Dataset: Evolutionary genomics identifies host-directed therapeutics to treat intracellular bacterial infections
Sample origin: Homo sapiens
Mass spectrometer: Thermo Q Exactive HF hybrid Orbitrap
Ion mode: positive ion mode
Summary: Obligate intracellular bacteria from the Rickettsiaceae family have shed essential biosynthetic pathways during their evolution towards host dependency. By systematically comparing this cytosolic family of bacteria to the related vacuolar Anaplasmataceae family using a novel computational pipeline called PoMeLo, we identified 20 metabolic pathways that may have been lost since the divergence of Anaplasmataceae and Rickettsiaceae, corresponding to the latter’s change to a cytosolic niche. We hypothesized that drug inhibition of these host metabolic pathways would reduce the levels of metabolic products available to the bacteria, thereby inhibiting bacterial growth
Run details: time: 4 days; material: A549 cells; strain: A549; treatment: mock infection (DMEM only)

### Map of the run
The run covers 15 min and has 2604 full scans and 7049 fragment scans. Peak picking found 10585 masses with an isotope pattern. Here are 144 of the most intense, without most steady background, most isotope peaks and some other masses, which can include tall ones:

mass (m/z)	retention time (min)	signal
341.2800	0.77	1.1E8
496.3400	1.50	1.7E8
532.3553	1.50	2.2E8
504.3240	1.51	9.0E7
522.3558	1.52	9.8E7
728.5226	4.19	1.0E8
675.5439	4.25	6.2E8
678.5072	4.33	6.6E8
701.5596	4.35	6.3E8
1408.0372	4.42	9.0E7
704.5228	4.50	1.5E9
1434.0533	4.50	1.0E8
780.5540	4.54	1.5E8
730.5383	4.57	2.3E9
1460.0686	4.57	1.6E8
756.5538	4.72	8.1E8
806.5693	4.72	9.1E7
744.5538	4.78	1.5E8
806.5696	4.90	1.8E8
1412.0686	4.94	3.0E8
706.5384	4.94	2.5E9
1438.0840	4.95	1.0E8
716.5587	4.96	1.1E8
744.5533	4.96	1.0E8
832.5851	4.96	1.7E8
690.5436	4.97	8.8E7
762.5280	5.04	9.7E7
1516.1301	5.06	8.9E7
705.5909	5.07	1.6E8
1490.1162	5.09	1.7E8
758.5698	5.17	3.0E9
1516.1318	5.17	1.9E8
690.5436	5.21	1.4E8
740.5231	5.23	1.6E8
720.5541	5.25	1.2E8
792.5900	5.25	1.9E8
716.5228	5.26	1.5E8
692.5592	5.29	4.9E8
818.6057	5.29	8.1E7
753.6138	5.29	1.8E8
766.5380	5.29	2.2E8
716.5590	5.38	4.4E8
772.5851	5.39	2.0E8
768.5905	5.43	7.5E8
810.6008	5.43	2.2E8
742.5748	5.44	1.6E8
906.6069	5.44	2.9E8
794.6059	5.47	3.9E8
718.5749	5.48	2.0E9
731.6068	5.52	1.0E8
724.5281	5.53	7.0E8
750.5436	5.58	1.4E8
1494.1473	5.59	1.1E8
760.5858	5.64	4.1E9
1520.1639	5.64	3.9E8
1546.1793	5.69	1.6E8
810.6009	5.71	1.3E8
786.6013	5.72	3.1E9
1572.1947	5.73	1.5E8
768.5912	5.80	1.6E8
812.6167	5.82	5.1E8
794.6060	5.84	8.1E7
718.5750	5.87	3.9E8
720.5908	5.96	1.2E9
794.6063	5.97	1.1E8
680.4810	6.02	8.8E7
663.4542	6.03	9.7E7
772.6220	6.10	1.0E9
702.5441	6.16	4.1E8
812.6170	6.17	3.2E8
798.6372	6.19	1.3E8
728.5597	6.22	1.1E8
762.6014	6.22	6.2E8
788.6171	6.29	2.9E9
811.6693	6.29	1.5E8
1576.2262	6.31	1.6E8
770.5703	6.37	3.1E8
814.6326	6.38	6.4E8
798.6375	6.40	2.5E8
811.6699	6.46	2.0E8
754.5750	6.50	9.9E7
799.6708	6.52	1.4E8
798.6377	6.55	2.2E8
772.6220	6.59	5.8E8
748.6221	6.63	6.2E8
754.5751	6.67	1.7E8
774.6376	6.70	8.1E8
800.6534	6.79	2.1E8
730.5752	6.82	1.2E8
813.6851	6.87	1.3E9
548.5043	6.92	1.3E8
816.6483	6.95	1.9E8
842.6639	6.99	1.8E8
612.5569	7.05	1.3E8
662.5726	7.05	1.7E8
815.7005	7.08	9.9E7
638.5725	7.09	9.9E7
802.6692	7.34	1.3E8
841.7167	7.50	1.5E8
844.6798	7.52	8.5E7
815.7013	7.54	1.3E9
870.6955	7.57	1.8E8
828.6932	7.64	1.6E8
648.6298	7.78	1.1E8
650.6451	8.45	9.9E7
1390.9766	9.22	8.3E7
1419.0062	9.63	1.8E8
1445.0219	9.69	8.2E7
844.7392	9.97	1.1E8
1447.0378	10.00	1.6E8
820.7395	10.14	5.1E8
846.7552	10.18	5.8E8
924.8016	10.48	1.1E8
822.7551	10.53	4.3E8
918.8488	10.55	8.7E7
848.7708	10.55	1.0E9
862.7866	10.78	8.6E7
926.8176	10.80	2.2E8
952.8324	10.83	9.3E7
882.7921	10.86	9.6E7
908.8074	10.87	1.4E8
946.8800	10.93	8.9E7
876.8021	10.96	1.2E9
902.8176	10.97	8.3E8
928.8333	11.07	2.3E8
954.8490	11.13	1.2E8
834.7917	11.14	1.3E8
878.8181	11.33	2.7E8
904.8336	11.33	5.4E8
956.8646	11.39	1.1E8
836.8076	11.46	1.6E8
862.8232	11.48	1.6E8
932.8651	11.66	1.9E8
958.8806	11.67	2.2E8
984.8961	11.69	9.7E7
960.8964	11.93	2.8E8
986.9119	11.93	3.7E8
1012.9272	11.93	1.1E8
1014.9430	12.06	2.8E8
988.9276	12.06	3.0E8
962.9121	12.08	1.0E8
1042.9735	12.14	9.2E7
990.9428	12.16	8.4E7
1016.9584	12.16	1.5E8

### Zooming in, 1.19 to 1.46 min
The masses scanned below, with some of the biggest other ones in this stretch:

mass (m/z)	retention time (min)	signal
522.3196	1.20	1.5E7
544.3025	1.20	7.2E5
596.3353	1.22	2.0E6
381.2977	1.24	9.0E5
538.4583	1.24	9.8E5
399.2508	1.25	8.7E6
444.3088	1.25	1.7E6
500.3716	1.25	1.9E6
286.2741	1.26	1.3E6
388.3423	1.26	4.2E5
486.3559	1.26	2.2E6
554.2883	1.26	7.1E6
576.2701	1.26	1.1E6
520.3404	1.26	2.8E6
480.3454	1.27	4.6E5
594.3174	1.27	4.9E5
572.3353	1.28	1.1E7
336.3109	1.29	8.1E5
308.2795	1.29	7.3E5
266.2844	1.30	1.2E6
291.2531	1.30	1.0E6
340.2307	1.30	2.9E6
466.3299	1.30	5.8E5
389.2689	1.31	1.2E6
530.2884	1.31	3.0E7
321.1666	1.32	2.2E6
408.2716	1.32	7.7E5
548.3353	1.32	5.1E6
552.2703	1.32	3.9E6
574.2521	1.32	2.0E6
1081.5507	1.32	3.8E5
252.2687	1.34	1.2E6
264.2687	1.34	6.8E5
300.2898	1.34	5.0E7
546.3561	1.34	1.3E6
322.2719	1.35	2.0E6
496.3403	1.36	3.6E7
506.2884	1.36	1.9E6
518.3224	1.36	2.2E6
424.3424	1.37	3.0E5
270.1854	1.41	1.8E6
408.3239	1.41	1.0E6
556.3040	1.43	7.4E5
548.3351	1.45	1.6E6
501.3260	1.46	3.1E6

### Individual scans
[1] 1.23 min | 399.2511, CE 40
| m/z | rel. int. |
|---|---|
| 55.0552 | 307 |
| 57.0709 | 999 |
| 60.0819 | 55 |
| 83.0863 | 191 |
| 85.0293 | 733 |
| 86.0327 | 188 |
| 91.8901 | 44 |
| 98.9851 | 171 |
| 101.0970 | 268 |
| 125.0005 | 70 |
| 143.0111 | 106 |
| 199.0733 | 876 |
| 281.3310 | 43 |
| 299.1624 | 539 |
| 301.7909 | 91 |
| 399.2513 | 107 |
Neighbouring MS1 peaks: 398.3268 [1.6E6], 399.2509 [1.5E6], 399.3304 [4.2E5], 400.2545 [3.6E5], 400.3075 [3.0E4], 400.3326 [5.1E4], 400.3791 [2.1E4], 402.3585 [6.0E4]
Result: C18H39O7P, seen as [M+H]+; assigned to Tri(butoxyethyl)phosphate, CCCCOCCOP(=O)(OCCOCCCC)OCCOCCCC.
Peaks: m/z 55.0552 C4H7+; m/z 57.0709 C4H9+; m/z 83.0863 C6H11+; m/z 85.0293 C4H5O2+; m/z 98.9851 H4O4P+; m/z 101.0970 C6H13O+; m/z 125.0005 C2H6O4P+; m/z 143.0111 C2H8O5P+; m/z 199.0733 C6H16O5P+; m/z 399.2513 precursor
Structure candidates for C18H39O7P [M+H]+, most likely first: Tri(butoxyethyl)phosphate, CCCCOCCOP(=O)(OCCOCCCC)OCCOCCCC (0.94); not listed (0.06)

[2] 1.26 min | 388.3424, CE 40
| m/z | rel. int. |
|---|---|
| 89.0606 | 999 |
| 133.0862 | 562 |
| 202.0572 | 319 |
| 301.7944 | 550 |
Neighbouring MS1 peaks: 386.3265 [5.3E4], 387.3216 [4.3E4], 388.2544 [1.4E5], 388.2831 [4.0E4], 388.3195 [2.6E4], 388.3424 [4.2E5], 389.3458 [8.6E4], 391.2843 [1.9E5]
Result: Ion formula C22H46NO4+; adduct and structure open.

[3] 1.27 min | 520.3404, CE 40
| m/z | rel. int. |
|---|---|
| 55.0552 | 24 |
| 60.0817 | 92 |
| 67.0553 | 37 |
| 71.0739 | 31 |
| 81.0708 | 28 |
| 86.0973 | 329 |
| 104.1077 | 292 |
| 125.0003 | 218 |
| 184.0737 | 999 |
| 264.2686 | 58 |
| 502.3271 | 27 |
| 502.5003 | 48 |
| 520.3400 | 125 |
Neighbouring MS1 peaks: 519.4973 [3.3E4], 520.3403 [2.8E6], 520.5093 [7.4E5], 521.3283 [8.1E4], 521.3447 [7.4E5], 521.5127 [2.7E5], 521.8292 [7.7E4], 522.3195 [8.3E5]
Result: Lipid: LPC 18:2 (C26H50NO7P, [M+H]+).
Peaks: m/z 60.0817 C3H10N+; m/z 86.0973 C5H12N+; m/z 104.1077 C5H14NO+; m/z 125.0003 C2H6O4P+; m/z 184.0737 C5H15NO4P+; m/z 520.3400 precursor

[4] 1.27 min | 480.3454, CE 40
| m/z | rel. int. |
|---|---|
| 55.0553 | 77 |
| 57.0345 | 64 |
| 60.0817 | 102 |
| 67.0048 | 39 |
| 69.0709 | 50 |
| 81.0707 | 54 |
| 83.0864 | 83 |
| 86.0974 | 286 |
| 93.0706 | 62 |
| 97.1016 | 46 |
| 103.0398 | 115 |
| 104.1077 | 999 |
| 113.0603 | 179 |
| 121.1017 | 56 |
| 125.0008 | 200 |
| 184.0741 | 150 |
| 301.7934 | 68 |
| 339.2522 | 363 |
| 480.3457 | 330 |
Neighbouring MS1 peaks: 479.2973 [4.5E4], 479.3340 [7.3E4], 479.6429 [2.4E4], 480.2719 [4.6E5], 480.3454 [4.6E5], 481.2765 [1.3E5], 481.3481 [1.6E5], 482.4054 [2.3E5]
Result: C24H51NO6P+; most likely C24H50NO6P as [M+H]+. No structure assigned.
Peaks: m/z 55.0553 C4H7+; m/z 57.0345 C3H5O+; m/z 60.0817 C3H10N+; m/z 69.0709 C5H9+; m/z 81.0707 C6H9+; m/z 83.0864 C6H11+; m/z 86.0974 C5H12N+; m/z 93.0706 C7H9+; m/z 97.1016 C7H13+; m/z 103.0398 C4H7O3+; m/z 104.1077 C5H14NO+; m/z 113.0603 C6H9O2+; m/z 121.1017 C9H13+; m/z 125.0008 C2H6O4P+; m/z 184.0741 C5H15NO4P+; m/z 480.3457 precursor

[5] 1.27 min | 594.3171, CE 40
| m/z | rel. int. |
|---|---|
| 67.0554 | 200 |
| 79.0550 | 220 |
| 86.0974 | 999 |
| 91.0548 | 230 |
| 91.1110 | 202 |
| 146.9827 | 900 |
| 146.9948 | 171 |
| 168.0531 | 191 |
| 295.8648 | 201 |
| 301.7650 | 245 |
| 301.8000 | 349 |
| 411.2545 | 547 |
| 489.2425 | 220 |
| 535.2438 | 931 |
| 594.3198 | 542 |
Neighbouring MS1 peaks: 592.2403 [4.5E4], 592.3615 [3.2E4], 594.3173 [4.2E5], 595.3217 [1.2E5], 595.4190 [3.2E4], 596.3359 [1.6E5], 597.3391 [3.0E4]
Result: Tentative composition C29H50NNaO8P+.
Peaks: m/z 67.0554 C5H7+; m/z 79.0550 C6H7+; m/z 86.0974 C5H12N+; m/z 91.0548 C7H7+; m/z 146.9827 C2H5NaO4P+; m/z 594.3198 precursor

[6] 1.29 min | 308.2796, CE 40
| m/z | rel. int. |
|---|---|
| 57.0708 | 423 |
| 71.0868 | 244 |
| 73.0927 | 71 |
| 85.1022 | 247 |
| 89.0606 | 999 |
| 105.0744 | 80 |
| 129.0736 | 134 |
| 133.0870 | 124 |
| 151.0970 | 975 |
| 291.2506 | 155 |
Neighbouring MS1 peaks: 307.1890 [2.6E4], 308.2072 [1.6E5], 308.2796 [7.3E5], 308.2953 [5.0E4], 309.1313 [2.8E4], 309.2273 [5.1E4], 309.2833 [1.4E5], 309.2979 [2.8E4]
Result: C16H38NO4+; most likely C16H34O4 as [M+NH4]+. No structure assigned. Likely class: Organooxygen compounds.
Peaks: m/z 57.0708 C4H9+; m/z 71.0868 C5H11+; m/z 85.1022 C6H13+; m/z 151.0970 C6H15O4+
Structure candidates for C16H34O4 [M+NH4]+, most likely first: 2-[2-(2-decoxyethoxy)ethoxy]ethanol, CCCCCCCCCCOCCOCCOCCO (0.49); 2-[2-[2-(8-methylnonoxy)ethoxy]ethoxy]ethanol, CC(C)CCCCCCCOCCOCCOCCO (0.14); 2-[2-[2-(3-methylnonoxy)ethoxy]ethoxy]ethanol, CCCCCCC(C)CCOCCOCCOCCO (0.06); 2-[2-[2-(7-methylnonoxy)ethoxy]ethoxy]ethanol, CCC(C)CCCCCCOCCOCCOCCO (0.04); not listed (0.27)

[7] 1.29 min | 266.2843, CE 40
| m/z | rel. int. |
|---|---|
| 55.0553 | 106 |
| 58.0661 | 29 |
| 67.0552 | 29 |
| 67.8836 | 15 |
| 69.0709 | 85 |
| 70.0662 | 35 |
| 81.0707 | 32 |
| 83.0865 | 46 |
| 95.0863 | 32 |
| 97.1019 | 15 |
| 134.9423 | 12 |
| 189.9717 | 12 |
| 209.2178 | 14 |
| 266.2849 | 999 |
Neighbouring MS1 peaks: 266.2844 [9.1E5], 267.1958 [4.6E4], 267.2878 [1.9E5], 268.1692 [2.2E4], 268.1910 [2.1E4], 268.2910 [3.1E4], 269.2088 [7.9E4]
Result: Ion formula C18H36N+; adduct and structure open. Possibly formed in the source.
Peaks: m/z 55.0553 C4H7+; m/z 58.0661 C3H8N+; m/z 67.0552 C5H7+; m/z 69.0709 C5H9+; m/z 70.0662 C4H8N+; m/z 81.0707 C6H9+; m/z 83.0865 C6H11+; m/z 95.0863 C7H11+; m/z 97.1019 C7H13+; m/z 266.2849 precursor

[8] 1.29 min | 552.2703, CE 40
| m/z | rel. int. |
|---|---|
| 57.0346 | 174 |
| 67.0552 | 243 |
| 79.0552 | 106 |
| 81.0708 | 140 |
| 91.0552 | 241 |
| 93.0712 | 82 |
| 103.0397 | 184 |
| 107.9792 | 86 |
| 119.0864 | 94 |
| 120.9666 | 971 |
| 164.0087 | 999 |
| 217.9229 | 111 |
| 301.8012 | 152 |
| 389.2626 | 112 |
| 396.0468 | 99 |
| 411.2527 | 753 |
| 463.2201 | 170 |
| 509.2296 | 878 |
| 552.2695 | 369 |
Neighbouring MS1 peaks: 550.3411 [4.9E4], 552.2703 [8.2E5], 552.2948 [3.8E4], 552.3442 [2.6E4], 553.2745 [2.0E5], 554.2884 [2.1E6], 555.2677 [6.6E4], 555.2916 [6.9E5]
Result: C26H44NNaO8P+; most likely C26H44NO8P as [M+Na]+. No structure assigned.
Peaks: m/z 57.0346 C3H5O+; m/z 67.0552 C5H7+; m/z 79.0552 C6H7+; m/z 81.0708 C6H9+; m/z 91.0552 C7H7+; m/z 93.0712 C7H9+; m/z 103.0397 C4H7O3+; m/z 119.0864 C9H11+; m/z 164.0087 C2H8NNaO4P+; m/z 217.9229 C3NaO8P+•; m/z 411.2527 C24H36NaO4+; m/z 509.2296 C24H39NaO8P+ (loss of C2H5N); m/z 552.2695 precursor
Structure candidates for C26H44NO8P [M+Na]+, most likely first: CCCCCC=CCC=CCC=CCC=CCCCC(=O)OC(COC=O)COP(=O)(O)OCCN (in silico) (0.14); CCCCCC=CCC=CCC=CCC=CCCCC(=O)OCC(COP(=O)(O)OCCN)OC=O (in silico) (0.06); not listed (0.80)

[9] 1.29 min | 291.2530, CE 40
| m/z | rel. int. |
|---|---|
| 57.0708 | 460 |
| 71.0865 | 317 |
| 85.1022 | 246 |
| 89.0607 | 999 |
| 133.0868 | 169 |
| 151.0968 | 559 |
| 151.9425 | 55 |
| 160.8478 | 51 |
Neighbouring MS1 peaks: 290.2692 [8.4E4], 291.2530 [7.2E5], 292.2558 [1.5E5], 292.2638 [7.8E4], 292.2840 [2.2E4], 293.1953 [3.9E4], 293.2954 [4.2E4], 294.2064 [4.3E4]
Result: Comes out with scan 6, and the two masses fit one molecule, C16H34O4, as [M+NH4]+ there and [M+H]+ here. Likely 2-[2-(2-decoxyethoxy)ethoxy]ethanol, CCCCCCCCCCOCCOCCOCCO or a close isomer (C16H34O4, [M+H]+).
Peaks: m/z 57.0708 C4H9+; m/z 71.0865 C5H11+; m/z 85.1022 C6H13+; m/z 151.0968 C6H15O4+

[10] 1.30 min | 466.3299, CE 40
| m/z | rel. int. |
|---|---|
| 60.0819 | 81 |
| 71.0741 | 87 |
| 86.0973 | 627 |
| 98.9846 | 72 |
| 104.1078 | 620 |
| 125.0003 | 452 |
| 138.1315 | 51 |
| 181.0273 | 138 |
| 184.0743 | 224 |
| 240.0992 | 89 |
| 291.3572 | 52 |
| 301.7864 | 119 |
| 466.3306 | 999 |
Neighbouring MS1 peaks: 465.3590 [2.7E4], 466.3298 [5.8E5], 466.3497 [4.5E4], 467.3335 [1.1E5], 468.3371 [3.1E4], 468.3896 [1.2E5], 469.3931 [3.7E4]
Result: [M+H]+ of LPC O-15:1, C23H48NO6P.
Peaks: m/z 60.0819 C3H10N+; m/z 86.0973 C5H12N+; m/z 98.9846 H4O4P+; m/z 104.1078 C5H14NO+; m/z 125.0003 C2H6O4P+; m/z 181.0273 C5H10O5P+; m/z 184.0743 C5H15NO4P+; m/z 466.3306 precursor

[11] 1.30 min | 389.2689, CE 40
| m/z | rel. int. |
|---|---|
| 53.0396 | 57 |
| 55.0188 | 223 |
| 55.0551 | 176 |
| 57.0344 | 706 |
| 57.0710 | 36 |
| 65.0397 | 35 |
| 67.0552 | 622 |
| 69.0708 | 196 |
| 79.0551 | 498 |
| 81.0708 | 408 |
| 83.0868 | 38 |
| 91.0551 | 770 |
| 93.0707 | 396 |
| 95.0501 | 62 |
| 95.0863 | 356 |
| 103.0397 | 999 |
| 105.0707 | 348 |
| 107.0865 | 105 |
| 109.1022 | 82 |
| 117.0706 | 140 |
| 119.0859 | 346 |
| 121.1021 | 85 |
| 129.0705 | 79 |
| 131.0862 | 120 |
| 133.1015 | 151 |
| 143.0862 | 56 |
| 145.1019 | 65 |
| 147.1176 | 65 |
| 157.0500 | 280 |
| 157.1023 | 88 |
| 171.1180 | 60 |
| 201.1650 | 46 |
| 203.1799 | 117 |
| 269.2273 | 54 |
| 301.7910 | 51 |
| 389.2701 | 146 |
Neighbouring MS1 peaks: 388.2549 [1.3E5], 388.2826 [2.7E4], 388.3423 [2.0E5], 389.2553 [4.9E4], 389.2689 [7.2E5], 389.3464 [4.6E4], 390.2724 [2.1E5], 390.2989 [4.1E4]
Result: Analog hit: FA 20:4 amide of threonine | [M+H]+ | delta -17.0265 | -H3N. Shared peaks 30, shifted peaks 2. That gives C24H37O4+. The formula is firmer than the structure.
Peaks: m/z 55.0551 C4H7+; m/z 57.0344 C3H5O+; m/z 57.0710 C4H9+; m/z 67.0552 C5H7+; m/z 69.0708 C5H9+; m/z 79.0551 C6H7+; m/z 81.0708 C6H9+; m/z 83.0868 C6H11+; m/z 91.0551 C7H7+; m/z 93.0707 C7H9+; m/z 95.0863 C7H11+; m/z 103.0397 C4H7O3+; m/z 105.0707 C8H9+; m/z 107.0865 C8H11+; m/z 109.1022 C8H13+; m/z 117.0706 C9H9+; m/z 119.0859 C9H11+; m/z 121.1021 C9H13+; m/z 129.0705 C10H9+; m/z 131.0862 C10H11+; m/z 133.1015 C10H13+; m/z 143.0862 C11H11+; m/z 145.1019 C11H13+; m/z 147.1176 C11H15+; m/z 157.1023 C12H13+; m/z 171.1180 C13H15+; m/z 203.1799 C15H23+; m/z 269.2273 C20H29+; m/z 389.2701 precursor

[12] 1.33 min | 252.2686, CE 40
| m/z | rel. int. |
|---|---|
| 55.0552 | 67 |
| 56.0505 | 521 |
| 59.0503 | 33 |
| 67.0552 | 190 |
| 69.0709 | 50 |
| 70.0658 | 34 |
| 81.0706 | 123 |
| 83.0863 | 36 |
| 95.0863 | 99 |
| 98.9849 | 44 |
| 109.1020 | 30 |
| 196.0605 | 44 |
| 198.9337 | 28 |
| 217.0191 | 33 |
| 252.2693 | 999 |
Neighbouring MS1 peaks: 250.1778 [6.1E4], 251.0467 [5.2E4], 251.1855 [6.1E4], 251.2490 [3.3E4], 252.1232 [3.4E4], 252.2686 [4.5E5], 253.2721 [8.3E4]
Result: Ion formula C17H34N+; adduct and structure open.
Peaks: m/z 55.0552 C4H7+; m/z 56.0505 C3H6N+; m/z 67.0552 C5H7+; m/z 69.0709 C5H9+; m/z 70.0658 C4H8N+; m/z 81.0706 C6H9+; m/z 83.0863 C6H11+; m/z 95.0863 C7H11+; m/z 109.1020 C8H13+; m/z 252.2693 precursor

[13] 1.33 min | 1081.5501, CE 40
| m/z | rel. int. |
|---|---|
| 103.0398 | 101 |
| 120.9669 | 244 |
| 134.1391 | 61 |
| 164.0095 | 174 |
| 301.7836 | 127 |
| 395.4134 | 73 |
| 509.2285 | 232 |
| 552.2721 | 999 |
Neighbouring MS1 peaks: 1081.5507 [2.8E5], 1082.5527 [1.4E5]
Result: Comes out with scan 8, and the two masses fit one molecule, C26H44NO8P, as [M+Na]+ there and [2M+Na]+ here. So this ion is probably C52H88N2NaO16P2+.

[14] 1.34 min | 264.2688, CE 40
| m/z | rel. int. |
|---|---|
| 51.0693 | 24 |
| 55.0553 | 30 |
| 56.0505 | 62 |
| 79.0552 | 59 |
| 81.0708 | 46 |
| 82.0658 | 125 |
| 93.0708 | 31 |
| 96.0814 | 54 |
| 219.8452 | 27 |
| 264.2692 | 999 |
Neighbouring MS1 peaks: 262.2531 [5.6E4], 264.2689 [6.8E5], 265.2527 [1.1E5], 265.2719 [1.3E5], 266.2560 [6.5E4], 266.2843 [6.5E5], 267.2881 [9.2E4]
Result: Ion formula C18H34N+; adduct and structure open.
Peaks: m/z 55.0553 C4H7+; m/z 56.0505 C3H6N+; m/z 79.0552 C6H7+; m/z 81.0708 C6H9+; m/z 82.0658 C5H8N+; m/z 93.0708 C7H9+; m/z 96.0814 C6H10N+; m/z 264.2692 precursor

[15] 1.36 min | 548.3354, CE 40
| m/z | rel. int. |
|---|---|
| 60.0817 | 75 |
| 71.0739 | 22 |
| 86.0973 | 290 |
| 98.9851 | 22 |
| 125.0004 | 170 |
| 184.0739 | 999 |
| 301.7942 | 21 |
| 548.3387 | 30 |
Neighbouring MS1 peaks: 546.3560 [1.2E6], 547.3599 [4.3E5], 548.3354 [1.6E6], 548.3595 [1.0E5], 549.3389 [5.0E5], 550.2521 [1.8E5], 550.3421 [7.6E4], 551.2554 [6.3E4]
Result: Ion formula C27H51NO8P+; adduct and structure open.
Peaks: m/z 60.0817 C3H10N+; m/z 86.0973 C5H12N+; m/z 125.0004 C2H6O4P+; m/z 184.0739 C5H15NO4P+; m/z 548.3387 precursor

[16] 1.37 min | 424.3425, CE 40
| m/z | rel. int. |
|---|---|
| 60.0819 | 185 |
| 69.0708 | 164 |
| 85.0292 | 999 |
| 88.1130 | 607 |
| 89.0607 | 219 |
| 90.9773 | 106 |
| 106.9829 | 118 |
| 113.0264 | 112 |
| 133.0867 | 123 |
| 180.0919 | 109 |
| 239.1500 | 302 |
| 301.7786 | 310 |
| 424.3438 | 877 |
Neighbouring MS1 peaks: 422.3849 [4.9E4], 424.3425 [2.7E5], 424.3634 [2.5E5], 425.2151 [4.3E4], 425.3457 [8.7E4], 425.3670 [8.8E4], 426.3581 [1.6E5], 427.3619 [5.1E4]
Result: Ion formula C25H46NO4+; adduct and structure open. This scan alone may not settle the call.
Peaks: m/z 60.0819 C3H10N+; m/z 69.0708 C5H9+; m/z 85.0292 C4H5O2+; m/z 88.1130 C5H14N+; m/z 424.3438 precursor

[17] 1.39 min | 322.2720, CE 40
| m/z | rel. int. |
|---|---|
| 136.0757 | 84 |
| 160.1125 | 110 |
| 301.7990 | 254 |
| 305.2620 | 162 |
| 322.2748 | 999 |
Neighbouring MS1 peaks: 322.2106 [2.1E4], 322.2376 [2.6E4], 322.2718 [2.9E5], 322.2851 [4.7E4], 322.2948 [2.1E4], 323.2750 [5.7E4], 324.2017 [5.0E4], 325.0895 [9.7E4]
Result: Ion formula C18H37NNaO2+; adduct and structure open. This ion alone may not settle the call.

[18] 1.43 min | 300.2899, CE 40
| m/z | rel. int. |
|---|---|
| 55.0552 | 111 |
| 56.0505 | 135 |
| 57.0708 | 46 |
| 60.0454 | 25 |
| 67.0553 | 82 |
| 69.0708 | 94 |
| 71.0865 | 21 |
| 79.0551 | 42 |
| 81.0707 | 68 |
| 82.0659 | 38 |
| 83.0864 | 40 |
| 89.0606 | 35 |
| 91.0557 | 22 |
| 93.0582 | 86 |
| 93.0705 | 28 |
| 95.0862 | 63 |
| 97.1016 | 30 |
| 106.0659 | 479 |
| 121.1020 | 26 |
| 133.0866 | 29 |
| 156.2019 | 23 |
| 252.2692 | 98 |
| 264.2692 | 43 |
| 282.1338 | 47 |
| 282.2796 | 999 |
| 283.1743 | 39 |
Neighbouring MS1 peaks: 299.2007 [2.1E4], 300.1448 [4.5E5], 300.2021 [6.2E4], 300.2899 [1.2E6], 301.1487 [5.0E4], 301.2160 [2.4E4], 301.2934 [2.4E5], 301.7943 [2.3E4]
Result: C18H38NO2+; most likely C18H37NO2 as [M+H]+. No structure assigned.

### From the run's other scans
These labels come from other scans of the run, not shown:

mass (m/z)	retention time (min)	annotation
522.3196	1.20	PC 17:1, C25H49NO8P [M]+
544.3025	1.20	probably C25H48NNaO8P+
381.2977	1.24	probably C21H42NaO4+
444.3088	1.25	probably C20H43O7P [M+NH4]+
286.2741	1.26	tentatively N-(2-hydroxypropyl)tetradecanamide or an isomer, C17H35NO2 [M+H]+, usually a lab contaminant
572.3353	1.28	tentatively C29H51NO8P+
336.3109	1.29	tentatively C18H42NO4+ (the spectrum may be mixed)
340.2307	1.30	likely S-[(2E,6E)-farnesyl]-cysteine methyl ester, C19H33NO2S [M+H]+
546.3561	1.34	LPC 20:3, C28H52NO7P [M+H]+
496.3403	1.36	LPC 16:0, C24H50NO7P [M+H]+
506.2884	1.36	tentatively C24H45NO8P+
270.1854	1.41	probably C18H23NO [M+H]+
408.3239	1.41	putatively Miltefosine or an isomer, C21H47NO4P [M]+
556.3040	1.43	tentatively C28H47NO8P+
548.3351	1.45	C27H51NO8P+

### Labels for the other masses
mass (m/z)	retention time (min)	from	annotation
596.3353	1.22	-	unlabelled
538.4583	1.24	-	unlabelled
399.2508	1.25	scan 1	Tri(butoxyethyl)phosphate, C18H39O7P [M+H]+, usually a lab contaminant
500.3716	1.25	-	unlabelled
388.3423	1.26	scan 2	C22H46NO4+
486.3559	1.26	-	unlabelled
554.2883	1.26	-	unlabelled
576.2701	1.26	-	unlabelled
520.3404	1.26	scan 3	LPC 18:2, C26H50NO7P [M+H]+
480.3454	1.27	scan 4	probably C24H50NO6P [M+H]+
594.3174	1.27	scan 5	tentatively C29H50NNaO8P+
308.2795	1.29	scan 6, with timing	probably [M+NH4]+ of the molecule that gives 291.2531 (likely 2-[2-(2-decoxyethoxy)ethoxy]ethanol or an isomer), usually a lab contaminant
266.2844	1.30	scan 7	C18H36N+
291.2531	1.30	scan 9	likely 2-[2-(2-decoxyethoxy)ethoxy]ethanol or an isomer, C16H34O4 [M+H]+, usually a lab contaminant
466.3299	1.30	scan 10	LPC O-15:1, C23H48NO6P [M+H]+
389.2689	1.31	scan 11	C24H37O4+
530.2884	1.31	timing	probably [M+H]+ of the molecule that gives 552.2703 (C26H44NO8P)
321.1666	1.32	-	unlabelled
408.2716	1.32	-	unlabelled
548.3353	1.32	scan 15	C27H51NO8P+
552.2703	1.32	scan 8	probably C26H44NO8P [M+Na]+
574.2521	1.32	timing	probably [M+2Na-H]+ of the molecule that gives 552.2703 (C26H44NO8P)
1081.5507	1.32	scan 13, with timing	probably [2M+Na]+ of the molecule that gives 552.2703 (C26H44NO8P)
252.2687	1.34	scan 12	C17H34N+
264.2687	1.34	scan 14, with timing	probably [M+H-2H2O]+ of the molecule that gives 300.2898 (C18H37NO2)
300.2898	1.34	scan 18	probably C18H37NO2 [M+H]+
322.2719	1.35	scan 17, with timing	probably [M+Na]+ of the molecule that gives 300.2898 (C18H37NO2)
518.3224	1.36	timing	probably [M+Na]+ of the molecule that gives 496.3403 (LPC 16:0)
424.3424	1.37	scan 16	probably C25H46NO4+
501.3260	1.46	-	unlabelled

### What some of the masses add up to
- At 1.30 min, 2 masses probably come from one molecule, likely 2-[2-(2-decoxyethoxy)ethoxy]ethanol or an isomer (C16H34O4), usually a lab contaminant: 291.2531 [M+H]+ and 308.2795 [M+NH4]+.
- At 1.32 min, 4 masses probably come from one molecule, C26H44NO8P: 552.2703 [M+Na]+, 530.2884 [M+H]+, 574.2521 [M+2Na-H]+ and 1081.5507 [2M+Na]+.
- At 1.34 min, 3 masses probably come from one molecule, C18H37NO2: 300.2898 [M+H]+, 322.2719 [M+Na]+ and 264.2687 [M+H-2H2O]+.
- At 1.36 min, 2 masses probably come from one molecule, LPC 16:0 (C24H50NO7P): 496.3403 [M+H]+ and 518.3224 [M+Na]+.